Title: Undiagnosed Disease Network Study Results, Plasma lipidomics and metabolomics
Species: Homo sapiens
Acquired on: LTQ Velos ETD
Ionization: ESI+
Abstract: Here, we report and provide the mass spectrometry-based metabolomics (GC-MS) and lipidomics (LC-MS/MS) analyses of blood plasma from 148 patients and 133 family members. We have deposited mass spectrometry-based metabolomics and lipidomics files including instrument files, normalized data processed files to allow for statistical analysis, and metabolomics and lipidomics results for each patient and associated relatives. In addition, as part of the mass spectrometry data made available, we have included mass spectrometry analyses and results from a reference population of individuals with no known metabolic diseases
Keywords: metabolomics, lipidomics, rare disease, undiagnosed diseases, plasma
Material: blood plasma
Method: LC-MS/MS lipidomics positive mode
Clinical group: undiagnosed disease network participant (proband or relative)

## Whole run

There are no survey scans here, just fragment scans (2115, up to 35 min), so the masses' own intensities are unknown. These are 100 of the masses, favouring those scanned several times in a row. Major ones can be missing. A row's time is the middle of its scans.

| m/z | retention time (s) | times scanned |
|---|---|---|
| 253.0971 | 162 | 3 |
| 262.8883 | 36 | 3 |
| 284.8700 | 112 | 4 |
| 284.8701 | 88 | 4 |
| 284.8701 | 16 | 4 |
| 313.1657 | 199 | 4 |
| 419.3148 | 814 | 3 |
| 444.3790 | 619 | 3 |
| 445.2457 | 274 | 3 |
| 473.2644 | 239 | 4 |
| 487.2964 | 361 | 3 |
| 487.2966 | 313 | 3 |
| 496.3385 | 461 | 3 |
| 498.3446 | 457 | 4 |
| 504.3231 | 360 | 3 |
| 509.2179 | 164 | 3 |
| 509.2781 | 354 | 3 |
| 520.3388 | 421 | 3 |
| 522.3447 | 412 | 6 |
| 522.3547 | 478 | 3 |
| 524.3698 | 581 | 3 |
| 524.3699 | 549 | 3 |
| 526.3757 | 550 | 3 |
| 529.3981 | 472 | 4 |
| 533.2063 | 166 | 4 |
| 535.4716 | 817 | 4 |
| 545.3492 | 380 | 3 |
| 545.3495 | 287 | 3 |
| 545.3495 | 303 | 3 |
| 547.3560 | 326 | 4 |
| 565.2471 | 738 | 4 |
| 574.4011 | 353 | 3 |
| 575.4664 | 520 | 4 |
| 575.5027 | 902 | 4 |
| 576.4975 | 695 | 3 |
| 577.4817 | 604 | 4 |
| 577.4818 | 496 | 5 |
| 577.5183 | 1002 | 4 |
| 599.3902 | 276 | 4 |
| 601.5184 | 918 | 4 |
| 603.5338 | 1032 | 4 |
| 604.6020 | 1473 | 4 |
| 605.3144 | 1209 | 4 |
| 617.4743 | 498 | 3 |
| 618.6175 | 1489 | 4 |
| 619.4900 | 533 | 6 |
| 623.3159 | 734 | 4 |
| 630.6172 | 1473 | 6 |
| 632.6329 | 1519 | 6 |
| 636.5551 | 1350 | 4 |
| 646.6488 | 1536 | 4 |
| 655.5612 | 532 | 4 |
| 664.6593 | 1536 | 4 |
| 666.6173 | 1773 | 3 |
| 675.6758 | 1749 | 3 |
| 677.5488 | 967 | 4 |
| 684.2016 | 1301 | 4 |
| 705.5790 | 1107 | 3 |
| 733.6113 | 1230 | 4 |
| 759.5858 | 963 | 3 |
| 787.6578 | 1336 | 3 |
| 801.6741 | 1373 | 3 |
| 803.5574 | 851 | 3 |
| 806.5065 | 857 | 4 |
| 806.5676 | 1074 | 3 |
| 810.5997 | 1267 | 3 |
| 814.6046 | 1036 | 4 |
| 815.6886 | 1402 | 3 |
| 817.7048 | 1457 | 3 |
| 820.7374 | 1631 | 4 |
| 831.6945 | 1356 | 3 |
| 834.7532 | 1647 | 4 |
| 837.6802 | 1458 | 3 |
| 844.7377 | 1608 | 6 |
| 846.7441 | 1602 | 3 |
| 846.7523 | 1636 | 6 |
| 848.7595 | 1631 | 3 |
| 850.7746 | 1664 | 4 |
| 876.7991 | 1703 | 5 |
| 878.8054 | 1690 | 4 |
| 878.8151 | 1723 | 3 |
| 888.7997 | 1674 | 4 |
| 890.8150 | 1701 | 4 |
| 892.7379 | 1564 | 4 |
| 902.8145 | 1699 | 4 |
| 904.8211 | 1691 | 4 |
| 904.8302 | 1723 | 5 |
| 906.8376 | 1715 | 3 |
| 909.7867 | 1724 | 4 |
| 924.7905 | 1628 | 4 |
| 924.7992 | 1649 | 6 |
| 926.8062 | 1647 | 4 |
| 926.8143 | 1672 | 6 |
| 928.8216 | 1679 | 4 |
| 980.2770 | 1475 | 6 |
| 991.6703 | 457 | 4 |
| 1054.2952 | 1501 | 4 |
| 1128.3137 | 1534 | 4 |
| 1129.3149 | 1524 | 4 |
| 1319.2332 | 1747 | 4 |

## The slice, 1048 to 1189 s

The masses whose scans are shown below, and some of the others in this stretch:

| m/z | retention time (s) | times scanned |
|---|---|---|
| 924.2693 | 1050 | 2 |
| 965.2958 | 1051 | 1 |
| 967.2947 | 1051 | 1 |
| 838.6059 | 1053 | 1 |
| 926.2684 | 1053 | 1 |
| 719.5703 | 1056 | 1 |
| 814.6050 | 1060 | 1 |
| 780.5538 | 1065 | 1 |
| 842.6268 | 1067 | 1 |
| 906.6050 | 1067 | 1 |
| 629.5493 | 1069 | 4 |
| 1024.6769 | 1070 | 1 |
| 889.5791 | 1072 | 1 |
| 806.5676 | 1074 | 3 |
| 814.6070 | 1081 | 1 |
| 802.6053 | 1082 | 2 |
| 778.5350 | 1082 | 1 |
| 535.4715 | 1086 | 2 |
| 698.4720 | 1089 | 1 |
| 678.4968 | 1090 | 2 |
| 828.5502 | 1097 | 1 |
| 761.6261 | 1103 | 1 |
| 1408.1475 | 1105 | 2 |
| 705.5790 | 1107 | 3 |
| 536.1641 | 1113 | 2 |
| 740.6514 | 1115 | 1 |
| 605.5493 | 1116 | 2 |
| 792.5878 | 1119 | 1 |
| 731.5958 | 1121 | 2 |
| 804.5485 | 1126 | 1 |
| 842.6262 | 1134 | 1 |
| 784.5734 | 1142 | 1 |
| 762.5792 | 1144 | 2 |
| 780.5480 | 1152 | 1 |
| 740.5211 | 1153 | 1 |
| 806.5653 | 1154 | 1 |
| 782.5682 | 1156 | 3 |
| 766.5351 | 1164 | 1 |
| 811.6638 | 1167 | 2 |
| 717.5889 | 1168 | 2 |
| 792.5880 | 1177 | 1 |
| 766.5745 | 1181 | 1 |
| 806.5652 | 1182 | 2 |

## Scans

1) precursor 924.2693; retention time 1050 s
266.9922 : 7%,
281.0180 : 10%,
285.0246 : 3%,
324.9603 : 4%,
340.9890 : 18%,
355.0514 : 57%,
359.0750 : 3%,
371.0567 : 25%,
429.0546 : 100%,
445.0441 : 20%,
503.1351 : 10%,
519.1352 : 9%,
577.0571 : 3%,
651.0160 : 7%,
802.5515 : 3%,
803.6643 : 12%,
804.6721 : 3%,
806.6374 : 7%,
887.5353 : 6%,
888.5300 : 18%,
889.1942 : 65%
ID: Reads as siloxane background ion. A better scan would help confirm this.

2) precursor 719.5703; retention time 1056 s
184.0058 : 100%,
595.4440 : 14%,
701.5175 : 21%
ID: Tentative composition C39H80N2O7P+. A better scan would help confirm this.

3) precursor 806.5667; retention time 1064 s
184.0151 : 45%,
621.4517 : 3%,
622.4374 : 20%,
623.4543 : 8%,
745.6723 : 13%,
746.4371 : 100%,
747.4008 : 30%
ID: Tentative composition C46H81NO8P+. A better scan would help confirm this. Much of the strong signal is not assigned to this ion.

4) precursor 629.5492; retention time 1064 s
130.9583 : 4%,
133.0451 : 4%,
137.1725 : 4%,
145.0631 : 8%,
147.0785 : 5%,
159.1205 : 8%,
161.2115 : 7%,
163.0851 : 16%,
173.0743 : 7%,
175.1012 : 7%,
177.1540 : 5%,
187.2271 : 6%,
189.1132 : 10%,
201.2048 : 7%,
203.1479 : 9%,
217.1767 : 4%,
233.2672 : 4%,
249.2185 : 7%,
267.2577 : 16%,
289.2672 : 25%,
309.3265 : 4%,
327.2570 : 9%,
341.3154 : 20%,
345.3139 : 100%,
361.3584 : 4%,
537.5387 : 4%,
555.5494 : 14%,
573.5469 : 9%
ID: Tentative composition C41H73O4+.

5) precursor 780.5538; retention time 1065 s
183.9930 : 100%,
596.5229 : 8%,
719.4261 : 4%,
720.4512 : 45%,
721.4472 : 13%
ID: Tentative composition C44H79NO8P+. Likely class: Glycerophospholipids.
Annotated peaks:
183.9930 = C7H5O4P+•

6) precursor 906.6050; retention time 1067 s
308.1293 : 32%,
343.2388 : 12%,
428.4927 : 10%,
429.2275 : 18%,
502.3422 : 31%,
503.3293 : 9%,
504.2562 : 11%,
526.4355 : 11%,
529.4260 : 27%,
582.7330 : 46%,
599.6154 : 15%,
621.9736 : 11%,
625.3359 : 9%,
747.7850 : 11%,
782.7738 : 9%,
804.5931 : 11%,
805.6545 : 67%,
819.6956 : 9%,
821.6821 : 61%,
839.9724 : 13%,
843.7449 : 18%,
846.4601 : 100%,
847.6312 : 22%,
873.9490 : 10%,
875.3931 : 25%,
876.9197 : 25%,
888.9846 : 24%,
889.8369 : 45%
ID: Tentative composition C47H89NO13P+. Another ion of the same compound would help confirm this. Much of the strong signal is not assigned to this ion.

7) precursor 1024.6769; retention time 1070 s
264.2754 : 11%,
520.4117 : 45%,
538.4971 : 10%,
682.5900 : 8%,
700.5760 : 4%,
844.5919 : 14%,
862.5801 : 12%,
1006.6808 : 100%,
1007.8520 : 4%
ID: Tentative composition C52H98NO18+. A better scan would help confirm this.

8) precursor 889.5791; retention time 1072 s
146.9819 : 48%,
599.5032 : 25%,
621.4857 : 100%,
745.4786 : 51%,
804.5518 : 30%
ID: Probably PI 38:3, C47H85O13P, as [M+H]+. A better scan would help confirm this.
Annotated peaks:
804.5518 = C43H81O11P+•
621.4857 = C34H70O7P+
599.5032 = C39H67O4+

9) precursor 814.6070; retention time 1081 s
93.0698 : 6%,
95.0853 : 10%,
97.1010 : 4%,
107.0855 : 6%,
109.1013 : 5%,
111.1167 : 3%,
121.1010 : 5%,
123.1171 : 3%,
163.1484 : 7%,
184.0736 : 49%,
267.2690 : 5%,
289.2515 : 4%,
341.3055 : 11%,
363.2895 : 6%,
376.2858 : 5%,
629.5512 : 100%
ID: Fragments with one fitting formula: 163.1484 C12H19+, 107.0855 C8H11+, 95.0853 C7H11+, 93.0698 C7H9+.

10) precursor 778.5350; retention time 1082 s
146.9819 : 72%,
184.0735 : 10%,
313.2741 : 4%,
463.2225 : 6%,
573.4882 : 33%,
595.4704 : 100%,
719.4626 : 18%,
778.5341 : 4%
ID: Tentative composition C42H78NNaO8P+. Likely class: Glycerophospholipids.
Annotated peaks:
778.5341 = C42H78NNaO8P+ (precursor)
719.4626 = C39H69NaO8P+
573.4882 = C37H65O4+
463.2225 = C23H37NaO6P+
313.2741 = C19H37O3+
146.9819 = C2H5NaO4P+

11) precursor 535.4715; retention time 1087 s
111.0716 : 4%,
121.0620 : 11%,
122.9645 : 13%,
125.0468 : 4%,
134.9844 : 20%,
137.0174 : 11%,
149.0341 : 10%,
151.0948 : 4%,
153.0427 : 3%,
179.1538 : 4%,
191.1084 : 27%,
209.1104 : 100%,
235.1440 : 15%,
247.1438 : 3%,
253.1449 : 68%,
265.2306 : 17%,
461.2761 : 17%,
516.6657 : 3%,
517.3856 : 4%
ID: Composition C34H63O4+; not identified further. A better scan would help confirm this. Much of the strong signal is not assigned to this ion.

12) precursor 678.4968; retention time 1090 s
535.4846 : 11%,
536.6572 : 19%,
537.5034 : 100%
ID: Reads as inorganic or metal-containing ion. A better scan would help confirm this.

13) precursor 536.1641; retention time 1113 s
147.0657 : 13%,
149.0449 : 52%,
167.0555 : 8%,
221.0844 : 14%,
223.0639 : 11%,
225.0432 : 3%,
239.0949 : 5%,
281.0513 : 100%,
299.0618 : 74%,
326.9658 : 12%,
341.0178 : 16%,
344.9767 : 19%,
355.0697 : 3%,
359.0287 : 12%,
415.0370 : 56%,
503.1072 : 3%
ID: Fragments with one fitting formula: 149.0449 C5H9O5+, 147.0657 C6H11O4+.

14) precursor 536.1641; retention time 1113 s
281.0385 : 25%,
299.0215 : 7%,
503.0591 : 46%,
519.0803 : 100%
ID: Reads as siloxane background ion. A better scan would help confirm this.

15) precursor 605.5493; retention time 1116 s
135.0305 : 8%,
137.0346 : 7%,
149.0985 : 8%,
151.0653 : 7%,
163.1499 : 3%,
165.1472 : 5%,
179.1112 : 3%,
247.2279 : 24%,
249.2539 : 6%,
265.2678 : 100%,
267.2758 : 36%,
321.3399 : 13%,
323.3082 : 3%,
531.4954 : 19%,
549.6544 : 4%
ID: Composition C39H73O4+; not identified further. A better scan would help confirm this. Much of the strong signal is not assigned to this ion.

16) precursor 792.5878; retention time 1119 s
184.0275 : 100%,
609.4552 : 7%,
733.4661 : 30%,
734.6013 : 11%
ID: Tentative composition C46H83NO7P+. A better scan would help confirm this.
Annotated peaks:
184.0275 = C8H9O3P+•

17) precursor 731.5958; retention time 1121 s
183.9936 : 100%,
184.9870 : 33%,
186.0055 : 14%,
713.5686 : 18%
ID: Tentative composition C41H82N2O6P+. The selected precursor is its M+2 isotope peak.

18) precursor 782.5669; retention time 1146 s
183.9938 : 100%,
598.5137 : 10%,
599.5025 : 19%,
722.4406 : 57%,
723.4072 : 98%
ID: Tentative composition C44H81NO8P+. A better scan would help confirm this. Much of the strong signal is not assigned to this ion.

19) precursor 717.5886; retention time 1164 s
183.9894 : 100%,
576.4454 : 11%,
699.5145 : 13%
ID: Composition C40H82N2O6P+; not identified further. A better scan would help confirm this.

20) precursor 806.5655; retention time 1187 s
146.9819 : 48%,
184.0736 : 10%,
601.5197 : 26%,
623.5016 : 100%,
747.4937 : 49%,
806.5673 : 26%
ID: Probably PC 36:3, C44H82NO8P, as [M+Na]+.
Annotated peaks:
806.5673 = C44H82NNaO8P+ (precursor)
747.4937 = C41H73NaO8P+
601.5197 = C39H69O4+
146.9819 = C2H5NaO4P+

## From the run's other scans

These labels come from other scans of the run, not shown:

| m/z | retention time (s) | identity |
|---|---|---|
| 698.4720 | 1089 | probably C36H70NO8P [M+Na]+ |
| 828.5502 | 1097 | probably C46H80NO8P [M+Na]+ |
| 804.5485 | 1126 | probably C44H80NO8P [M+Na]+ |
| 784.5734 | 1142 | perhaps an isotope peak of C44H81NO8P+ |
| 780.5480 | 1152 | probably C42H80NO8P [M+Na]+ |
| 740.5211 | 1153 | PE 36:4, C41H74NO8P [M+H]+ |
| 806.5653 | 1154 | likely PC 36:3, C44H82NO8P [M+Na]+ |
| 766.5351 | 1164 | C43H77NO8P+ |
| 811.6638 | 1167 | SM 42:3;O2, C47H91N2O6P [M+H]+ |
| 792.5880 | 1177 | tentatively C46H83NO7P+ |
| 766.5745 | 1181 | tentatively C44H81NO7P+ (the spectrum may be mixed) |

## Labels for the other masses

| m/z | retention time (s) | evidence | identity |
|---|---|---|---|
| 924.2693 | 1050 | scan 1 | probably a siloxane background ion |
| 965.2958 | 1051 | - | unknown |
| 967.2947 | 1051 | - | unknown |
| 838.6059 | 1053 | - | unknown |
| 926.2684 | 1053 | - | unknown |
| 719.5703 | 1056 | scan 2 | tentatively C39H80N2O7P+ |
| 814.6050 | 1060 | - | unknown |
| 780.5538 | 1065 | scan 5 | tentatively C44H79NO8P+ |
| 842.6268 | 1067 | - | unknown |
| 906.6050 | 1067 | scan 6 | tentatively C47H89NO13P+ (the spectrum may be mixed) |
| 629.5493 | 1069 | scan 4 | tentatively C41H73O4+ |
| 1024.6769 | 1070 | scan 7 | tentatively C52H98NO18+ |
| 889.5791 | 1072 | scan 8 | likely PI 38:3, C47H85O13P [M+H]+ |
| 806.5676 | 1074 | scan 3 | tentatively C46H81NO8P+ (the spectrum may be mixed) |
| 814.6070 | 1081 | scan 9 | unknown |
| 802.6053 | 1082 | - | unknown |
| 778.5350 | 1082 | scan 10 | tentatively C42H78NNaO8P+ |
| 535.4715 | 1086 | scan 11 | probably C34H63O4+ (the spectrum may be mixed) |
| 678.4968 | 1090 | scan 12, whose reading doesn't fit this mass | unknown |
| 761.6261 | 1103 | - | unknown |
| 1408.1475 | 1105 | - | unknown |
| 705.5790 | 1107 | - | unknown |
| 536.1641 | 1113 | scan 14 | probably a siloxane background ion |
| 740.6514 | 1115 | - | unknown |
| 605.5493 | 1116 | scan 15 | probably C39H73O4+ (the spectrum may be mixed) |
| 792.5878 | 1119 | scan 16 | tentatively C46H83NO7P+ |
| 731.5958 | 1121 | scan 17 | perhaps an isotope peak of C41H82N2O6P+ |
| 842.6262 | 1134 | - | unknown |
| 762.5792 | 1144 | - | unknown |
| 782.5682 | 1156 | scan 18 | tentatively C44H81NO8P+ (the spectrum may be mixed) |
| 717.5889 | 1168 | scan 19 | probably C40H82N2O6P+ |
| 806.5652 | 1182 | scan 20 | likely PC 36:3, C44H82NO8P [M+Na]+ |